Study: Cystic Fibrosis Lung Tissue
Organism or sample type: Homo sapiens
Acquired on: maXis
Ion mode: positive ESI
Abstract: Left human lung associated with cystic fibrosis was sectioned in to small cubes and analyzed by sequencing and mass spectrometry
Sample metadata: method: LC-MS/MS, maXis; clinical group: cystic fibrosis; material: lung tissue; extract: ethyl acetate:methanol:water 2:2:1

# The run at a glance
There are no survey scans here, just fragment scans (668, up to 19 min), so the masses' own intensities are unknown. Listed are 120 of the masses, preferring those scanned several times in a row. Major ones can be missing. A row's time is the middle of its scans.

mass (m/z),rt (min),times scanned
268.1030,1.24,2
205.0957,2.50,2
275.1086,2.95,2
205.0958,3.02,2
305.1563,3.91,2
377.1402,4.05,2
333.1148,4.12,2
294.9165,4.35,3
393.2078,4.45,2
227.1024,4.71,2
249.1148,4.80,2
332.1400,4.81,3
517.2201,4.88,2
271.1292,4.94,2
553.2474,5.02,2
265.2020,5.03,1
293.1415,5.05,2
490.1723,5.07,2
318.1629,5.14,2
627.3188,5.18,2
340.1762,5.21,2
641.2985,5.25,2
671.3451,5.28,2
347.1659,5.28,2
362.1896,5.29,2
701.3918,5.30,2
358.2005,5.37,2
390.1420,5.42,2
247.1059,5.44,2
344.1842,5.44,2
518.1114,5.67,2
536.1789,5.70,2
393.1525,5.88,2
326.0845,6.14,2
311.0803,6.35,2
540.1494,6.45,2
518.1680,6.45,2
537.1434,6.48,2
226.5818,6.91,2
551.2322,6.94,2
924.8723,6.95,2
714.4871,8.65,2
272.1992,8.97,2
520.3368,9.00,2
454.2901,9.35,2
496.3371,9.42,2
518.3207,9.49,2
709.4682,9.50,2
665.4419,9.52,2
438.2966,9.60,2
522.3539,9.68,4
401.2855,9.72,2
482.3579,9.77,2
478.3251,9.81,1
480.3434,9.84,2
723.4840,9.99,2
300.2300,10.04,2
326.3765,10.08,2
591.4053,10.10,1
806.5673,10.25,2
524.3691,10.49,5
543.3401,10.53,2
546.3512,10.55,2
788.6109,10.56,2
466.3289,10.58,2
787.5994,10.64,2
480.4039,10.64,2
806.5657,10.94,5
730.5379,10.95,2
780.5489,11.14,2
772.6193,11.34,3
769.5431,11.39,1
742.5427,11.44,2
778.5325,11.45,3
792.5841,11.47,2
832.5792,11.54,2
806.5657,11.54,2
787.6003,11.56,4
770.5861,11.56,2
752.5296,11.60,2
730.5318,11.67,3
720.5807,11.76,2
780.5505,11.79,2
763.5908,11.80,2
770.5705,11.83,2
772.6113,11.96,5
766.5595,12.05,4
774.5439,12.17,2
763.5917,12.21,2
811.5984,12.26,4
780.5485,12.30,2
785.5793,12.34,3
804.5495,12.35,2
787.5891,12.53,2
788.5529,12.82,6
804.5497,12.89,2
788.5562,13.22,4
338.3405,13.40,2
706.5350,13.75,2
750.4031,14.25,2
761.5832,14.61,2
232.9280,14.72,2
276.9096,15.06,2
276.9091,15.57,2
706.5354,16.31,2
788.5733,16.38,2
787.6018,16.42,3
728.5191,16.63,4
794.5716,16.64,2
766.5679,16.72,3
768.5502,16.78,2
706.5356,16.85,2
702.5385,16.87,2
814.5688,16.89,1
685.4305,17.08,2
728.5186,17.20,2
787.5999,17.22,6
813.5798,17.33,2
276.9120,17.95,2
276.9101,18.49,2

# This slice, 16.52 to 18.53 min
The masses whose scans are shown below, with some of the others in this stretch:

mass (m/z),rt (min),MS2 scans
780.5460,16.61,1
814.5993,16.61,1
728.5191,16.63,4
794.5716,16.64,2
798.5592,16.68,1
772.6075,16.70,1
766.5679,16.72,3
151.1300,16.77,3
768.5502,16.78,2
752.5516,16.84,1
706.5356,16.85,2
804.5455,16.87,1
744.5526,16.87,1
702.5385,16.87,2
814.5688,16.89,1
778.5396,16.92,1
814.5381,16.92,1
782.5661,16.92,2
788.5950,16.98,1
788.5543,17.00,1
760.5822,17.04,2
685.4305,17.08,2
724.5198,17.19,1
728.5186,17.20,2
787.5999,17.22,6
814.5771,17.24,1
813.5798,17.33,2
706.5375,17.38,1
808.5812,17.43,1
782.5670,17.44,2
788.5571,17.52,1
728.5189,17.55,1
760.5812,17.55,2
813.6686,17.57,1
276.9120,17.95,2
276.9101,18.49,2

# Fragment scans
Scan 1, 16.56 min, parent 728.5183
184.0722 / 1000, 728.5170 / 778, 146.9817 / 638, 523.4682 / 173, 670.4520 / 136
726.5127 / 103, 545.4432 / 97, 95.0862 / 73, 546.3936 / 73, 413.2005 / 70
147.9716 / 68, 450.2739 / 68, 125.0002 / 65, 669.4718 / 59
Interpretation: Tentative composition C38H76NNaO8P+.
Annotated peaks:
  m/z 95.0862 C7H11+
  m/z 146.9817 C2H5NaO4P+

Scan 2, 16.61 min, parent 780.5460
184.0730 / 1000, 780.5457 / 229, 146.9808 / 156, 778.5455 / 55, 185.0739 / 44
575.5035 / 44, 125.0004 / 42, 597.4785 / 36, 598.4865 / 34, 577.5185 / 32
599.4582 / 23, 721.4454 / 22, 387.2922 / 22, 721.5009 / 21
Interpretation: Tentative composition C42H80NNaO8P+. Likely class: Glycerophospholipids.
Annotated peaks:
  m/z 146.9808 C2H5NaO4P+
  m/z 780.5457 C42H80NNaO8P+ precursor

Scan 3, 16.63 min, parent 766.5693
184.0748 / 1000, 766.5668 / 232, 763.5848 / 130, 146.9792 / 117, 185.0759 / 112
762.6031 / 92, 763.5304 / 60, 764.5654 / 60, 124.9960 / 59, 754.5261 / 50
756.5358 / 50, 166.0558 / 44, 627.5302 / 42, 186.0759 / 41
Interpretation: The ion is C44H81NO7P+.
Annotated peaks:
  m/z 186.0759 C8H12NO4+
  m/z 627.5302 C41H71O4+ (C3H10NO3P lost)
  m/z 766.5668 C44H81NO7P+ precursor

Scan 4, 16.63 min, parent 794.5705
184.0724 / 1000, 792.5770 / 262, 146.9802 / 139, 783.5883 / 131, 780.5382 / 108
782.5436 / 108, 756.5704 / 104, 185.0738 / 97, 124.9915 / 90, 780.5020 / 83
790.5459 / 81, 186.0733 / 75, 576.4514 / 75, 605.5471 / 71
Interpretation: Tentative composition C45H81NO8P+.
Annotated peaks:
  m/z 576.4514 C35H63NO3P+
  m/z 605.5471 C39H73O4+ (C6H8NO4P lost)

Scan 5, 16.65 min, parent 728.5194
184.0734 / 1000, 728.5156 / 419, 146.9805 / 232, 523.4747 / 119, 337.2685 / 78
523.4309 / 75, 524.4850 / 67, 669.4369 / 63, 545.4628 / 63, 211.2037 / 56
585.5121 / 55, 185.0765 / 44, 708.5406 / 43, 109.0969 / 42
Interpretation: Likely formula C40H74NO8P ([M+H]+, ion C40H75NO8P+). This scan alone may not settle the call.
Annotated peaks:
  m/z 211.2037 C14H27O+
  m/z 523.4309 C32H59O5+
  m/z 524.4850 C36H62NO+
  m/z 728.5156 C40H75NO8P+ precursor

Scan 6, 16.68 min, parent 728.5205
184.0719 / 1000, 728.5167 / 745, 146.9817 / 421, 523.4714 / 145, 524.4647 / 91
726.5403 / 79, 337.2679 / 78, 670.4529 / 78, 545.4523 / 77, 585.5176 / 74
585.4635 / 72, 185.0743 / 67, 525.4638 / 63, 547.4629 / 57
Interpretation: Likely formula C40H74NO8P ([M+H]+, ion C40H75NO8P+). Likely class: Glycerophospholipids.
Annotated peaks:
  m/z 523.4714 C33H63O4+
  m/z 524.4647 C32H62NO4+
  m/z 525.4638 C36H61O2+
  m/z 545.4523 C35H61O4+ (C5H14NO4P lost)
  m/z 585.4635 C34H66O5P+ (C6H9NO3 lost)
  m/z 728.5167 C40H75NO8P+ precursor

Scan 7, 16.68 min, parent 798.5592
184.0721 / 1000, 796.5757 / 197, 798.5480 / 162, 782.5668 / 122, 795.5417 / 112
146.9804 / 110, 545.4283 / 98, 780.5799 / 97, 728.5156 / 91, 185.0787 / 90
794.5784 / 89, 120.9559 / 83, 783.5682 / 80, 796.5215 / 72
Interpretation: Tentative composition C44H81NO9P+.
Annotated peaks:
  m/z 146.9804 C3HNO6+•
  m/z 728.5156 C40H75NO8P+ (C4H6O lost)

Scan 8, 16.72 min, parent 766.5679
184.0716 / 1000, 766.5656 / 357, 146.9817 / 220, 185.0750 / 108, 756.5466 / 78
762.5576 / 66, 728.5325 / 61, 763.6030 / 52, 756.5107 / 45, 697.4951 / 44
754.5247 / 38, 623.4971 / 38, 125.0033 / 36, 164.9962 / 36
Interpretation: Tentative composition C44H81NO7P+.

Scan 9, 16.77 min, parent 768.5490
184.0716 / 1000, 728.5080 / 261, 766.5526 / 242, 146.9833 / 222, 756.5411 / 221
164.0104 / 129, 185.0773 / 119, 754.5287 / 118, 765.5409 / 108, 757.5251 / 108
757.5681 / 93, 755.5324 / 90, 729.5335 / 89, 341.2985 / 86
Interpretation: Tentative composition C43H79NO8P+.
Annotated peaks:
  m/z 146.9833 C4H4O4P+
  m/z 164.0104 C4H7NO4P+

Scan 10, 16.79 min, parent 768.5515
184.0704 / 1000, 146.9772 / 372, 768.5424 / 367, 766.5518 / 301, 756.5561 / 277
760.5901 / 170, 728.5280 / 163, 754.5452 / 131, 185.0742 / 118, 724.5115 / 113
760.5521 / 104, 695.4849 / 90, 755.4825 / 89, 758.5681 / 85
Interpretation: Tentative composition C43H79NO8P+.

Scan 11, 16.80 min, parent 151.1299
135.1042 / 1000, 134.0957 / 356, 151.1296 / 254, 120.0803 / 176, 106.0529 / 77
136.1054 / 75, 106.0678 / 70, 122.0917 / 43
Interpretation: Unknown.

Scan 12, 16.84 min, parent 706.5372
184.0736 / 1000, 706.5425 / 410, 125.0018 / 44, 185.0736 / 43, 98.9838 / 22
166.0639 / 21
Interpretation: Fragments are those of a phosphatidylcholine. Mass fits PC 30:0, C38H76NO8P, as [M+H]+.

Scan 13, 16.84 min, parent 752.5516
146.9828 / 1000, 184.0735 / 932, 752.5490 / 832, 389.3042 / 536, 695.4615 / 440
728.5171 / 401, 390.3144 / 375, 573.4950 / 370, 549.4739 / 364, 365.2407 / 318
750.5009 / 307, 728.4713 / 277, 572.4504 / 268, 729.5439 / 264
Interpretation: Precursor loses C8H13NO5 to 549.4739.

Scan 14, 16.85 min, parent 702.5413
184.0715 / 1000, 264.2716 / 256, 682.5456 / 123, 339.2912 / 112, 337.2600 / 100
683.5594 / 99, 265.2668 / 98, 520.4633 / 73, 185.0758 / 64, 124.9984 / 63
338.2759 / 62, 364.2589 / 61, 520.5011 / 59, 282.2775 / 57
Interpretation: Tentative composition C39H77NO7P+. Likely class: Glycerophospholipids.
Annotated peaks:
  m/z 124.9984 C2H6O4P+
  m/z 282.2775 C18H36NO+
  m/z 339.2912 C24H37N+•
  m/z 364.2589 C18H39NO4P+

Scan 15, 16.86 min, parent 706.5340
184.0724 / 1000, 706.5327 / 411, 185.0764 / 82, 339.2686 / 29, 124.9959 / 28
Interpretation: [M+H]+ of PC 30:0, C38H76NO8P (rule-based lipid annotation).

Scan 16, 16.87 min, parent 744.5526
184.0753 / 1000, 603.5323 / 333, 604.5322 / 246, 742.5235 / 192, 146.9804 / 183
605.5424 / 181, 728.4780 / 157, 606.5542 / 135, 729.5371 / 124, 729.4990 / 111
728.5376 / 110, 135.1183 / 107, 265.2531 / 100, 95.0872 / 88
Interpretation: The ion is C41H79NO8P+.
Annotated peaks:
  m/z 265.2531 C18H33O+
  m/z 603.5323 C39H71O4+ (C2H8NO4P lost)
  m/z 728.5376 C41H77O8P+•

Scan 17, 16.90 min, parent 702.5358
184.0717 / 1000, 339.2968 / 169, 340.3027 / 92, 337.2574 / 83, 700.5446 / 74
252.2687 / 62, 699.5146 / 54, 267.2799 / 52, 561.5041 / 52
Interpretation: Tentative composition C39H77NO7P+. Likely class: Glycerophospholipids. This scan alone may not settle the call.
Annotated peaks:
  m/z 252.2687 C17H34N+

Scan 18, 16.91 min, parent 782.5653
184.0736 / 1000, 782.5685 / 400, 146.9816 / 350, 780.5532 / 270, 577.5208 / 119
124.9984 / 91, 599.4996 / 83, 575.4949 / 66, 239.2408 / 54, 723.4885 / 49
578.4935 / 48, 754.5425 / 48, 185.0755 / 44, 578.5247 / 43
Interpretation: The ion is C42H82NNaO8P+. Likely class: Glycerophospholipids.
Annotated peaks:
  m/z 146.9816 C2H5NaO4P+
  m/z 723.4885 C39H73NaO8P+ (C3H9N lost)
  m/z 782.5685 C42H82NNaO8P+ precursor

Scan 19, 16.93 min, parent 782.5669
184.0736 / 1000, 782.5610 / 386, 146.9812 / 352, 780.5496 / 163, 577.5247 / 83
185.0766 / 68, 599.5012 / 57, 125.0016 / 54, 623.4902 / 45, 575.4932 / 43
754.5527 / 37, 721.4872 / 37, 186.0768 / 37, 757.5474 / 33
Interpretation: The ion is C42H82NNaO8P+. Likely class: Glycerophospholipids.
Annotated peaks:
  m/z 146.9812 C2H5NaO4P+
  m/z 782.5610 C42H82NNaO8P+ precursor

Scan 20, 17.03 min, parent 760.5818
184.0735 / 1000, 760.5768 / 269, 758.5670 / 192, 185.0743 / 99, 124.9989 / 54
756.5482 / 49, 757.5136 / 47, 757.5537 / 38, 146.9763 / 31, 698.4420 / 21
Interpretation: Likely formula C42H82NO8P ([M+H]+, ion C42H83NO8P+).
Annotated peaks:
  m/z 124.9989 C2H6O4P+
  m/z 760.5768 C42H83NO8P+ precursor

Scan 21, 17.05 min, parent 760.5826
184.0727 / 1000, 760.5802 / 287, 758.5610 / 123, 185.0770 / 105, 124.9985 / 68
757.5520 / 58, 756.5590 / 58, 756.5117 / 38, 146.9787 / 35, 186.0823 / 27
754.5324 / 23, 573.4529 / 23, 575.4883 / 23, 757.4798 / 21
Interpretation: Likely formula C42H82NO8P ([M+H]+, ion C42H83NO8P+). Likely class: Glycerophospholipids.
Annotated peaks:
  m/z 124.9985 C2H6O4P+
  m/z 760.5802 C42H83NO8P+ precursor

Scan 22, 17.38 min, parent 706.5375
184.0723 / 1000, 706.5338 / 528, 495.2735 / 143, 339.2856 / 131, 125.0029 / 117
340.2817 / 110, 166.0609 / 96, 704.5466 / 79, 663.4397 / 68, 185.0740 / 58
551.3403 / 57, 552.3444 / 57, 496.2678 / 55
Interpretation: phosphatidylcholine; PC 30:0; C38H76NO8P; [M+H]+.
Annotated peaks:
  m/z 340.2817 C20H38NO3+
  m/z 706.5338 C38H77NO8P+ precursor

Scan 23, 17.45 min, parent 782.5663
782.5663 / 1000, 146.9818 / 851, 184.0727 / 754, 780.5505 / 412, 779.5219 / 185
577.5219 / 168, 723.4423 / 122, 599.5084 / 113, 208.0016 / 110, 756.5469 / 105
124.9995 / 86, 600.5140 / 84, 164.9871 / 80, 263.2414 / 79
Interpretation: Probably PC 34:1, C42H82NO8P, as [M+Na]+.
Annotated peaks:
  m/z 146.9818 C2H5NaO4P+
  m/z 599.5084 C34H73NaO4P+ (C8H9NO4 lost)
  m/z 782.5663 C42H82NNaO8P+ precursor

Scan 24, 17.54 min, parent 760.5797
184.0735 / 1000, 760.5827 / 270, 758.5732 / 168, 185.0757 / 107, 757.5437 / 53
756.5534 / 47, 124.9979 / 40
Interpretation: Fragments are those of a phosphatidylcholine. Mass fits PC 34:1, C42H82NO8P, as [M+H]+.

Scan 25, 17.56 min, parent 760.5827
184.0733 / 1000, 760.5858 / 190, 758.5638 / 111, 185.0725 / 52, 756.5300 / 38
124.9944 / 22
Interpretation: Level 3: PC 34:1 | C42H82NO8P | [M+H]+.

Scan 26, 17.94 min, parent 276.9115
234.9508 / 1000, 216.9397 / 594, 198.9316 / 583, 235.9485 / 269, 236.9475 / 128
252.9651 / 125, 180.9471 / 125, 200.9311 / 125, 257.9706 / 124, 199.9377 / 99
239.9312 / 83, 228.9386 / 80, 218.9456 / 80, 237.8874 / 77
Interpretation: Likely inorganic or metal-containing ion.

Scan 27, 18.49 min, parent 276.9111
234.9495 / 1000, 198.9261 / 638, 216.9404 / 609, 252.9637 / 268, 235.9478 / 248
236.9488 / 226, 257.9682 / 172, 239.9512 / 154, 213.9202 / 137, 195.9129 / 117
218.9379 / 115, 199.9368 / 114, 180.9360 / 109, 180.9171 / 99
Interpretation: Likely inorganic or metal-containing ion.

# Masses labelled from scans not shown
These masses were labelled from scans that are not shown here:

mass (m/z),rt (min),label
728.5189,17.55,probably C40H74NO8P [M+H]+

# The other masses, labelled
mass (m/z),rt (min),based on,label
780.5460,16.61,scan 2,tentatively C42H80NNaO8P+
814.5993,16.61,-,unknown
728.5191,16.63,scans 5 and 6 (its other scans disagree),probably C40H74NO8P [M+H]+
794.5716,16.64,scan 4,tentatively C45H81NO8P+
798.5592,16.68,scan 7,tentatively C44H81NO9P+
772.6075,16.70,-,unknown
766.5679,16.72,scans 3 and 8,C44H81NO7P+
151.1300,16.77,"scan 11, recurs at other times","unknown (perhaps background, or a peak's tail)"
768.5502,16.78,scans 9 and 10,tentatively C43H79NO8P+
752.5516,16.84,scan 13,unknown
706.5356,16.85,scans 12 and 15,"PC 30:0, C38H76NO8P [M+H]+"
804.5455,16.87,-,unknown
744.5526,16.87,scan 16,C41H79NO8P+
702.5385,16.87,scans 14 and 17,tentatively C39H77NO7P+
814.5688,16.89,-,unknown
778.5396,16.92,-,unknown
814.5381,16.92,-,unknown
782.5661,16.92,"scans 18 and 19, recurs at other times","C42H82NNaO8P+ (perhaps background, or a peak's tail)"
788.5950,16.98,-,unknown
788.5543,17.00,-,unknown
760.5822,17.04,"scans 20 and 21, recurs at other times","probably C42H82NO8P [M+H]+ (perhaps background, or a peak's tail)"
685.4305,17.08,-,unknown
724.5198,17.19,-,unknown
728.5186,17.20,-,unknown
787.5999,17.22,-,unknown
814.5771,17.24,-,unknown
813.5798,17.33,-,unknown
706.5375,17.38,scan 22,"PC 30:0, C38H76NO8P [M+H]+"
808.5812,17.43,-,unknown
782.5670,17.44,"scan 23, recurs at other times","likely PC 34:1, C42H82NO8P [M+Na]+ (perhaps background, or a peak's tail)"
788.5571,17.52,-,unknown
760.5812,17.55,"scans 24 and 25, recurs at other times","PC 34:1, C42H82NO8P [M+H]+ (perhaps background, or a peak's tail)"
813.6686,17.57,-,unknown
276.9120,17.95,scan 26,probably an inorganic or metal-containing ion
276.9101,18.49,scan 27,probably an inorganic or metal-containing ion